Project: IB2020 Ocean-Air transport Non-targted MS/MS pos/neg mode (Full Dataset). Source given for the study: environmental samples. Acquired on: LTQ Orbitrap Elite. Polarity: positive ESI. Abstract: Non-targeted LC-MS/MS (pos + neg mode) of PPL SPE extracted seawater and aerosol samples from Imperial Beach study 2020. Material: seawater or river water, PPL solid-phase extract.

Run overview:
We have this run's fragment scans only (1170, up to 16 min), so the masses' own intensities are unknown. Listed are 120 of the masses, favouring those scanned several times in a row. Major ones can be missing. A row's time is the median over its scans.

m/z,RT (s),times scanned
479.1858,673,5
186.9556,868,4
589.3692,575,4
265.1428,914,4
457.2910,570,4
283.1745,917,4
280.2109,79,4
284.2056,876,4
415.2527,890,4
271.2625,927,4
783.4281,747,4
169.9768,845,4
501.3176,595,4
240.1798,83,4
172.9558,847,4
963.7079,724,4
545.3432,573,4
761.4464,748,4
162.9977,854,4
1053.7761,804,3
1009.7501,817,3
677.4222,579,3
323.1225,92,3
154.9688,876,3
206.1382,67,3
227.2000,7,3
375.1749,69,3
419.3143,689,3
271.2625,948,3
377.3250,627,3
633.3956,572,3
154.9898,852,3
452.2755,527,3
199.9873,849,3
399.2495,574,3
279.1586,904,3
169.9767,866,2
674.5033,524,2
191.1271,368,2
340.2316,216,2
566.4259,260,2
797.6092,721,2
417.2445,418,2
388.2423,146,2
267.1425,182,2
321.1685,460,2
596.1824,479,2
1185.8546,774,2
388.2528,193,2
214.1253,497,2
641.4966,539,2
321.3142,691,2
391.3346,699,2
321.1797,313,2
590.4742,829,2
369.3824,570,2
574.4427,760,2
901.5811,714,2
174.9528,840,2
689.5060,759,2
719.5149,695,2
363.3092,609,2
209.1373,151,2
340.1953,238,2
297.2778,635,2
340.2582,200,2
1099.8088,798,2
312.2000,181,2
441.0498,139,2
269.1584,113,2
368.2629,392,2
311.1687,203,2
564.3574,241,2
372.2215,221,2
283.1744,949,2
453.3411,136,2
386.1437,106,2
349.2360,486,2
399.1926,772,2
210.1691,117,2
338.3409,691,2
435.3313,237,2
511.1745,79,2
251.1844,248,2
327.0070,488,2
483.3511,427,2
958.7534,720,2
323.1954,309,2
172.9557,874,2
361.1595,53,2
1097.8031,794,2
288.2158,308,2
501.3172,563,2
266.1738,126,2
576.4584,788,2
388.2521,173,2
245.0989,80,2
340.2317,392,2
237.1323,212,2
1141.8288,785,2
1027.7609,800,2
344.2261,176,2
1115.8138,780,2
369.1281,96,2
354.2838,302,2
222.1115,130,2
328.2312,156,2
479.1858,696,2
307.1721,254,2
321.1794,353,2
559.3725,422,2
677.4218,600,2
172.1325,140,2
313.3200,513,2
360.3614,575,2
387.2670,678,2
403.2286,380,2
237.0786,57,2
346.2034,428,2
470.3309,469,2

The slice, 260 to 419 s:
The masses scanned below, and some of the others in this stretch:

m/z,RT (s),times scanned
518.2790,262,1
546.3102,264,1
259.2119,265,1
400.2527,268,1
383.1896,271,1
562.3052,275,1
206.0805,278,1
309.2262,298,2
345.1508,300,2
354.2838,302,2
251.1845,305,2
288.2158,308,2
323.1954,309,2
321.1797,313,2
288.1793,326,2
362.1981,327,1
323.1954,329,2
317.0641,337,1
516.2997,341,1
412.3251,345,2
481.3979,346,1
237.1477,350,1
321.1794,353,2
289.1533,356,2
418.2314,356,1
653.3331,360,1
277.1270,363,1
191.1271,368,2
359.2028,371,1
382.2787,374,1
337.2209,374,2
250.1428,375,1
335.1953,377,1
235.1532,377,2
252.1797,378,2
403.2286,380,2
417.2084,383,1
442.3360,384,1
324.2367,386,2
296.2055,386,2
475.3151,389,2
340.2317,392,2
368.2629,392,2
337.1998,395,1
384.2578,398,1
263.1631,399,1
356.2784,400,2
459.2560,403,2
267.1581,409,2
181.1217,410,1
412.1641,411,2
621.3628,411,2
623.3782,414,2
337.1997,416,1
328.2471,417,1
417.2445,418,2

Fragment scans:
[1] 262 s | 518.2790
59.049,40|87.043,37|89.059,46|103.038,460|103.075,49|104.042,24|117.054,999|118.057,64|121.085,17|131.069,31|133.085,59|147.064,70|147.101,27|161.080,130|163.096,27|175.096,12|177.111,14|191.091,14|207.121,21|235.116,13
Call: Tentatively COC(=O)COCCOCCOCCOCCOCCOCCOCCOCCOCC(=O)O (C21H40O13, [M+NH4]+). Class: Carboxylic acids and derivatives.
Fragment ions: 59.049: C3H7O+ | 89.059: C4H9O2+ | 103.038: C4H7O3+ | 103.075: C5H11O2+ | 117.054: C5H9O3+ | 133.085: C6H13O3+ | 147.064: C6H11O4+ | 161.080: C7H13O4+
Candidates for C21H40O13 [M+NH4]+, with the chance of each: COC(=O)COCCOCCOCCOCCOCCOCCOCCOCCOCC(=O)O, p=0.67 | none of these, p=0.33

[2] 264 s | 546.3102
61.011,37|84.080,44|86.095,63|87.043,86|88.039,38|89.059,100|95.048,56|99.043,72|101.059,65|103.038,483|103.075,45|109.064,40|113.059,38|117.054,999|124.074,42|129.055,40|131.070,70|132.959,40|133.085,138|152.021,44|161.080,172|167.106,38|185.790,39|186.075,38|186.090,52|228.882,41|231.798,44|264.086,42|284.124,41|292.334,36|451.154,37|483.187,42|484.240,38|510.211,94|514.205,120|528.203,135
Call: C23H48NO13+; most likely C23H44O13 as [M+NH4]+. No structure assigned.
Fragment ions: 87.043: C4H7O2+ | 89.059: C4H9O2+ | 95.048: C6H7O+ | 99.043: C5H7O2+ | 101.059: C5H9O2+ | 103.038: C4H7O3+ | 103.075: C5H11O2+ | 109.064: C7H9O+ | 117.054: C5H9O3+ | 131.070: C6H11O3+ | 133.085: C6H13O3+ | 161.080: C7H13O4+ | 186.090: C12H12NO+
Candidates for C23H44O13 [M+NH4]+, with the chance of each: COC(=O)CCOCCOCCOCCOCCOCCOCCOCCOCCOCC(=O)OC, p=0.33 | COC(=O)CCOCCOCCOCCOCCOCCOCCOCCOCCOCCC(=O)O, p=0.09 | COC(=O)COCCOCCOCCOCCOCCOCCOCCOCCOCCOC(C)=O, p=0.05 | O=CCOCCOCCOCCOCCOCCOCCOCCOCCOCCOCCC(=O)O, p=0.03 | none of these, p=0.50

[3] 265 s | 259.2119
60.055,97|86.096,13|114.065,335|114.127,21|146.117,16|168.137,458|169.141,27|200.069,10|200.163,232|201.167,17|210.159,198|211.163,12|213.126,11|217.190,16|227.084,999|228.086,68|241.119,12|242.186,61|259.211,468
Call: C12H27N4O2+; most likely C12H26N4O2 as [M+H]+. No structure assigned.
Fragment ions: 114.065: C4H8N3O+ | 168.137: C10H18NO+ (C2H9N3O lost) | 200.163: C11H22NO2+ (CH5N3 lost) | 210.159: C11H20N3O+ | 259.211: precursor

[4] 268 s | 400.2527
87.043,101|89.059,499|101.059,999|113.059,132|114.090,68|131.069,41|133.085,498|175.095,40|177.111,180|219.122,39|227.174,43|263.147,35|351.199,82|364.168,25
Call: Candidate ion formulas, none certain: C17H38NO9+ 0.87. If C17H38NO9+: fragments: 351.199 C16H31O8+, 177.111 C8H17O4+, 133.085 C6H13O3+, 131.069 C6H11O3+, 113.059 C6H9O2+, 101.059 C5H9O2+, 89.059 C4H9O2+, 87.043 C4H7O2+.

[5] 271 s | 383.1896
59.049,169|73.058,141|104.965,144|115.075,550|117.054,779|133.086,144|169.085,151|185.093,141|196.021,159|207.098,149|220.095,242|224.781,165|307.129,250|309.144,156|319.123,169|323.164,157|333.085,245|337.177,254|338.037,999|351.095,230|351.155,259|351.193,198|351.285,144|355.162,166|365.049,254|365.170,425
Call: Fragments with one fitting formula: 117.054 C5H9O3+, 59.049 C3H7O+.

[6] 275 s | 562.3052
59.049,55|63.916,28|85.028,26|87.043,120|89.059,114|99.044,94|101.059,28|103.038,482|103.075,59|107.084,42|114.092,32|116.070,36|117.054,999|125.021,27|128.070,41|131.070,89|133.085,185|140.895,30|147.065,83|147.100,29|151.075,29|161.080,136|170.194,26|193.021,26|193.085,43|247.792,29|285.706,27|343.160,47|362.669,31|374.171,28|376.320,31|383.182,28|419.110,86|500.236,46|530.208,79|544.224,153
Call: Tentatively COC(=O)COCCOCCOCCOCCOCCOCCOCCOCCOCCOCC(=O)O (C23H44O14, [M+NH4]+).
Fragment ions: 59.049: C3H7O+ | 87.043: C4H7O2+ | 89.059: C4H9O2+ | 99.044: C5H7O2+ | 103.038: C4H7O3+ | 103.075: C5H11O2+ | 107.084: C8H11+ | 117.054: C5H9O3+ | 131.070: C6H11O3+ | 133.085: C6H13O3+ | 147.065: C6H11O4+ | 161.080: C7H13O4+ | 193.085: C11H13O3+
Candidates for C23H44O14 [M+NH4]+, with the chance of each: COC(=O)COCCOCCOCCOCCOCCOCCOCCOCCOCCOCC(=O)O, p=0.60 | none of these, p=0.40

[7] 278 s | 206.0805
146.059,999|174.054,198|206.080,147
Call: C11H12NO3+; most likely C11H11NO3 as [M+H]+. No structure assigned.
Fragment ions: 146.059: C9H8NO+ (C2H4O2 lost) | 174.054: C10H8NO2+ (CH4O lost) | 206.080: precursor

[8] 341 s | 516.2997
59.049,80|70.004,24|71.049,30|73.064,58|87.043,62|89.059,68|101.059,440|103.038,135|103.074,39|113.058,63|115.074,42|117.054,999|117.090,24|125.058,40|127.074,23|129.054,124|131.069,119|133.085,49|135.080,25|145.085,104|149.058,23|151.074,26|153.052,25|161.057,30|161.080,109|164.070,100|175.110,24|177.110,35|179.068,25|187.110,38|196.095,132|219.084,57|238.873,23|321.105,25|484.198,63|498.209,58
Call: Best ion formula, uncertain: C22H46NO12+.
Fragment ions: 59.049: C3H7O+ | 73.064: C4H9O+ | 87.043: C4H7O2+ | 89.059: C4H9O2+ | 101.059: C5H9O2+ | 103.038: C4H7O3+ | 113.058: C6H9O2+ | 115.074: C6H11O2+ | 117.054: C5H9O3+ | 129.054: C6H9O3+ | 131.069: C6H11O3+ | 133.085: C6H13O3+ | 145.085: C7H13O3+ | 161.080: C7H13O4+ | 164.070: C9H10NO2+ | 196.095: C10H14NO3+ | 219.084: C9H15O6+

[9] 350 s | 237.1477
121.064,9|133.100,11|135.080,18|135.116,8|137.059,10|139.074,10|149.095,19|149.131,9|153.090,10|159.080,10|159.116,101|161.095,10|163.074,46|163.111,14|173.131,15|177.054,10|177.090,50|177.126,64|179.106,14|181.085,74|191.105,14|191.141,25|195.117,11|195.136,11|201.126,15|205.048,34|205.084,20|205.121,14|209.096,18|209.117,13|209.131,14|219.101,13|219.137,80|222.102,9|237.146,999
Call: Ion formula C14H21O3+; adduct and structure open.
Fragment ions: 121.064: C8H9O+ | 133.100: C10H13+ | 135.080: C9H11O+ | 135.116: C10H15+ | 137.059: C8H9O2+ | 139.074: C8H11O2+ (C6H10O lost) | 149.095: C10H13O+ (C4H8O2 lost) | 149.131: C11H17+ (C3H4O3 lost) | 153.090: C9H13O2+ (C5H8O lost) | 159.080: C11H11O+ | 159.116: C12H15+ (C2H6O3 lost) | 161.095: C11H13O+ (C3H8O2 lost) | 163.074: C10H11O2+ (C4H10O lost) | 163.111: C11H15O+ (C3H6O2 lost) | 173.131: C13H17+ (CH2O2 + H2O lost) | 177.090: C11H13O2+ (C3H8O lost) | 177.126: C12H17O+ (C2H4O2 lost) | 179.106: C11H15O2+ (C3H6O lost) | 181.085: C10H13O3+ (C4H8 lost) | 191.105: C12H15O2+ (C2H6O lost) | 191.141: C13H19O+ (CH2O2 lost) | 195.136: C12H19O2+ (C2H2O lost) | 201.126: C14H17O+ (2 H2O lost) | 205.121: C13H17O2+ (CH4O lost) | 209.117: C12H17O3+ (C2H4 lost) | 219.137: C14H19O2+ (H2O lost) | 237.146: precursor

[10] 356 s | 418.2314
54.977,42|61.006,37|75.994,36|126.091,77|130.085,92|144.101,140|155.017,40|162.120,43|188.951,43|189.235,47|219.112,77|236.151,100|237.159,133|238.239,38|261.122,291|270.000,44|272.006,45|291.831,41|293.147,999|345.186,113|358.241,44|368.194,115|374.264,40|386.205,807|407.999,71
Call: Mass differences fit CH4O to 386.205. Fragments with one fitting formula: 144.101 C7H14NO2+, 130.085 C6H12NO2+.

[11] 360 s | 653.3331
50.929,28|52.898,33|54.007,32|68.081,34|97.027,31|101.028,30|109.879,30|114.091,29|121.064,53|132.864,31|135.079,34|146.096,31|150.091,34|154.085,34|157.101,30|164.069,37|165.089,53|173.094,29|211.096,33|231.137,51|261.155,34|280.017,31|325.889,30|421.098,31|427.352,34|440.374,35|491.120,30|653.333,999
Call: Best ion formula, uncertain: C28H54NaO15+. This ion alone may not settle the call.

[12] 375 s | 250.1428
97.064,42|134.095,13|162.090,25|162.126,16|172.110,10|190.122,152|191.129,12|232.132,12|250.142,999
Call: Ion formula C14H20NO3+; adduct and structure open.
Fragment ions: 97.064: C6H9O+ | 134.095: C9H12N+ | 162.090: C10H12NO+ (C4H8O2 lost) | 162.126: C11H16N+ (C3H4O3 lost) | 172.110: C12H14N+ (C2H6O3 lost) | 190.122: C12H16NO+ (C2H4O2 lost) | 232.132: C14H18NO2+ (H2O lost) | 250.142: precursor

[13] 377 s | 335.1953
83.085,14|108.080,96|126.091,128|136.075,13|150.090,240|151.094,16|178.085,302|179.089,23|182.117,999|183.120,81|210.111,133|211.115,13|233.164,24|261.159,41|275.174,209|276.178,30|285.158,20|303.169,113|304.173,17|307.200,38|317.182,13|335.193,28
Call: C18H27N2O4+; most likely C18H26N2O4 as [M+H]+. No structure assigned.
Fragment ions: 108.080: C7H10N+ | 126.091: C7H12NO+ | 150.090: C9H12NO+ | 178.085: C10H12NO2+ | 182.117: C10H16NO2+ | 210.111: C11H16NO3+ | 261.159: C15H21N2O2+ (C3H6O2 lost) | 275.174: C16H23N2O2+ (C2H4O2 lost) | 303.169: C17H23N2O3+ (CH4O lost) | 335.193: precursor

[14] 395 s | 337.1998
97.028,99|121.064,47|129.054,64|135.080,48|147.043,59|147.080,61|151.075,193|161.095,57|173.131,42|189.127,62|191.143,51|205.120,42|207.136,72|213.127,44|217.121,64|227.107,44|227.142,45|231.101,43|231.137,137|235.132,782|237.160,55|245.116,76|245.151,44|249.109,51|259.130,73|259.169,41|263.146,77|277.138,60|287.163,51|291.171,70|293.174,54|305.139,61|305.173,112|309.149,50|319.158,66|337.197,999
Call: Ion formula C19H29O5+; adduct and structure open.
Fragment ions: 97.028: C5H5O2+ | 121.064: C8H9O+ | 129.054: C6H9O3+ | 135.080: C9H11O+ | 147.043: C9H7O2+ | 147.080: C10H11O+ | 151.075: C9H11O2+ | 161.095: C11H13O+ | 173.131: C13H17+ | 189.127: C13H17O+ | 205.120: C13H17O2+ | 207.136: C13H19O2+ | 217.121: C14H17O2+ | 227.142: C16H19O+ | 231.137: C15H19O2+ | 235.132: C14H19O3+ | 259.130: C16H19O3+ | 287.163: C18H23O3+ | 305.173: C18H25O4+ (CH4O lost) | 337.197: precursor

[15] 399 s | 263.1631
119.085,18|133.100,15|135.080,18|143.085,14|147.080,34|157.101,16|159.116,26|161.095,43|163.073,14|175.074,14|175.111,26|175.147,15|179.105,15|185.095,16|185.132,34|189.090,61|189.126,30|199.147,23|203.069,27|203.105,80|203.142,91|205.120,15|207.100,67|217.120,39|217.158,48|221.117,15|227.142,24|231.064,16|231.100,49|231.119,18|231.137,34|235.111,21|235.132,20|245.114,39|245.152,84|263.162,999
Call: Ion formula C16H23O3+; adduct and structure open.
Fragment ions: 119.085: C9H11+ | 133.100: C10H13+ | 135.080: C9H11O+ | 143.085: C11H11+ | 147.080: C10H11O+ | 157.101: C12H13+ | 159.116: C12H15+ | 161.095: C11H13O+ | 163.073: C10H11O2+ | 175.074: C11H11O2+ (C5H12O lost) | 175.111: C12H15O+ (C4H8O2 lost) | 175.147: C13H19+ (C3H4O3 lost) | 179.105: C11H15O2+ (C5H8O lost) | 185.095: C13H13O+ | 185.132: C14H17+ (C2H6O3 lost) | 189.090: C12H13O2+ (C4H10O lost) | 189.126: C13H17O+ (C3H6O2 lost) | 199.147: C15H19+ (CH2O2 + H2O lost) | 203.105: C13H15O2+ (C3H8O lost) | 203.142: C14H19O+ (C2H4O2 lost) | 205.120: C13H17O2+ (C3H6O lost) | 207.100: C12H15O3+ (C4H8 lost) | 217.120: C14H17O2+ (C2H6O lost) | 217.158: C15H21O+ (CH2O2 lost) | 227.142: C16H19O+ (2 H2O lost) | 231.137: C15H19O2+ (CH4O lost) | 245.152: C16H21O2+ (H2O lost) | 263.162: precursor

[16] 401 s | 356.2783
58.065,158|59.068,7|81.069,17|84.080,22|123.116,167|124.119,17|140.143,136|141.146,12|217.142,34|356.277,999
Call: Ion formula C20H38NO4+; adduct and structure open.
Fragment ions: 58.065: C3H8N+ | 81.069: C6H9+ | 84.080: C5H10N+ | 123.116: C9H15+ | 140.143: C9H18N+ | 217.142: C11H21O4+ | 356.277: precursor

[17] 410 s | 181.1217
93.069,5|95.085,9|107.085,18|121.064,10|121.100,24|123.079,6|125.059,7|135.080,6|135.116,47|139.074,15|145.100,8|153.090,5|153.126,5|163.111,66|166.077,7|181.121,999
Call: [M+H]+, C11H16O2, CC1(C)CCCC2(C)OC(=O)C=C12, Dihydroactinidiolide [level 2].
Fragment ions: 93.069: C7H9+ (C4H8O2 lost) | 95.085: C7H11+ (C4H6O2 lost) | 107.085: C8H11+ (C3H6O2 lost) | 121.100: C9H13+ (C2H4O2 lost) | 123.079: C8H11O+ (C3H6O lost) | 125.059: C7H9O2+ (C4H8 lost) | 135.116: C10H15+ (CH2O2 lost) | 139.074: C8H11O2+ (C3H6 lost) | 145.100: C11H13+ (2 H2O lost) | 153.126: C10H17O+ (CO lost) | 163.111: C11H15O+ (H2O lost) | 181.121: precursor

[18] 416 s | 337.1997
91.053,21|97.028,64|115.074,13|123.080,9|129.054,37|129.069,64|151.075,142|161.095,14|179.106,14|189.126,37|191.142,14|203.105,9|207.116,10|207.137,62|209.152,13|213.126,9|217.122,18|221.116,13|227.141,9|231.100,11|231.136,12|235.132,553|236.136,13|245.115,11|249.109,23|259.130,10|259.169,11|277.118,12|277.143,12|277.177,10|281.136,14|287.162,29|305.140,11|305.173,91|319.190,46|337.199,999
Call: C19H29O5+; most likely C19H28O5 as [M+H]+. No structure assigned.
Fragment ions: 97.028: C5H5O2+ | 129.054: C6H9O3+ | 129.069: C10H9+ | 151.075: C9H11O2+ | 189.126: C13H17O+ | 207.137: C13H19O2+ | 235.132: C14H19O3+ | 287.162: C18H23O3+ | 305.173: C18H25O4+ (CH4O lost) | 337.199: precursor

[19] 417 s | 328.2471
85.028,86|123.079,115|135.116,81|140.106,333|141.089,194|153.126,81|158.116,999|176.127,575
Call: C18H33NO4, [M+H]+: CC(C)CC1NC(=O)CCCCCCCC(C)OC(=O)CC1O or an isomer (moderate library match).
Fragment ions: 123.079: C8H11O+ | 135.116: C10H15+ | 140.106: C8H14NO+ | 158.116: C8H16NO2+ | 176.127: C8H18NO3+

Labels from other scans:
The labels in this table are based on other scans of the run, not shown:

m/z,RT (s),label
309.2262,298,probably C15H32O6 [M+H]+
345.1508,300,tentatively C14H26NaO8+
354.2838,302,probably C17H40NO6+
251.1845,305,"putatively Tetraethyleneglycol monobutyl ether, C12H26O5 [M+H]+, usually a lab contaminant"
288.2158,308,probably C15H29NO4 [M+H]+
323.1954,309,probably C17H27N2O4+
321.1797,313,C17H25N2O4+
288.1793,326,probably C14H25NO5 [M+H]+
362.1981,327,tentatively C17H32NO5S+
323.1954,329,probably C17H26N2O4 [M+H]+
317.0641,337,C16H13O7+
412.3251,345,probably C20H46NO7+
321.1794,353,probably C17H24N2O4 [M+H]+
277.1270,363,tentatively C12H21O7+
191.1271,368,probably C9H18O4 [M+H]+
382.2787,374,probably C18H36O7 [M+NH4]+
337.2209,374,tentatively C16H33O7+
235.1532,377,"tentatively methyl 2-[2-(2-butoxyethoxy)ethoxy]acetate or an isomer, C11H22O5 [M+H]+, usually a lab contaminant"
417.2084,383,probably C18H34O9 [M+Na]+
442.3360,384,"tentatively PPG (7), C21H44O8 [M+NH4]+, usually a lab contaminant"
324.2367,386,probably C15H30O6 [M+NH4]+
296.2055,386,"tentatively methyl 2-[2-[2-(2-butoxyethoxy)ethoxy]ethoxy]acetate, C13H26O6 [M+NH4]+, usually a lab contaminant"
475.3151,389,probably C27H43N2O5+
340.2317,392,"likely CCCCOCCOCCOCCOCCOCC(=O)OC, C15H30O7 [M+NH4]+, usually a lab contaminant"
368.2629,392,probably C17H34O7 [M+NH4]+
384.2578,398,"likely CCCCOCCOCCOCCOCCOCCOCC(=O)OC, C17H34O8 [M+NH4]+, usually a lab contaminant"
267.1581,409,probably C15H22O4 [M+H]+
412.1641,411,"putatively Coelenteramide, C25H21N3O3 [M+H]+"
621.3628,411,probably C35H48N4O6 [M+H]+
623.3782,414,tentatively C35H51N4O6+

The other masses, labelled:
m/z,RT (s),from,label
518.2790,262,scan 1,"tentatively COC(=O)COCCOCCOCCOCCOCCOCCOCCOCCOCC(=O)O, C21H40O13 [M+NH4]+, usually a lab contaminant"
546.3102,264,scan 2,probably C23H44O13 [M+NH4]+
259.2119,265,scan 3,probably C12H26N4O2 [M+H]+
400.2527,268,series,"probably an ethoxylated polymer, in a series with steps of C2H4O"
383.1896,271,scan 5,no label
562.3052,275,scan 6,"tentatively COC(=O)COCCOCCOCCOCCOCCOCCOCCOCCOCCOCC(=O)O, C23H44O14 [M+NH4]+, usually a lab contaminant"
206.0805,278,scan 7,probably C11H11NO3 [M+H]+
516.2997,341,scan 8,tentatively C22H46NO12+
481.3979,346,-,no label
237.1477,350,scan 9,C14H21O3+
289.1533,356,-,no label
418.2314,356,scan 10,no label
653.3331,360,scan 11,tentatively C28H54NaO15+
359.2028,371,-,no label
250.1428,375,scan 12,C14H20NO3+
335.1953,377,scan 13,probably C18H26N2O4 [M+H]+
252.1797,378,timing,"probably [M+NH4]+ of the molecule that gives 235.1532 (tentatively methyl 2-[2-(2-butoxyethoxy)ethoxy]acetate or an isomer), usually a lab contaminant"
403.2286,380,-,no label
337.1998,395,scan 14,C19H29O5+
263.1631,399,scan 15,C16H23O3+
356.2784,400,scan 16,C20H38NO4+
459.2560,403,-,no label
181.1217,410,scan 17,"putatively Dihydroactinidiolide, C11H16O2 [M+H]+"
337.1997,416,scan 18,probably C19H28O5 [M+H]+
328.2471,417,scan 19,"tentatively CC(C)CC1NC(=O)CCCCCCCC(C)OC(=O)CC1O or an isomer, C18H33NO4 [M+H]+"
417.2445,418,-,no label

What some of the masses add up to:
- At 377 s, 2 masses probably come from one molecule, tentatively methyl 2-[2-(2-butoxyethoxy)ethoxy]acetate or an isomer (C11H22O5), usually a lab contaminant: 235.1532 [M+H]+ and 252.1797 [M+NH4]+.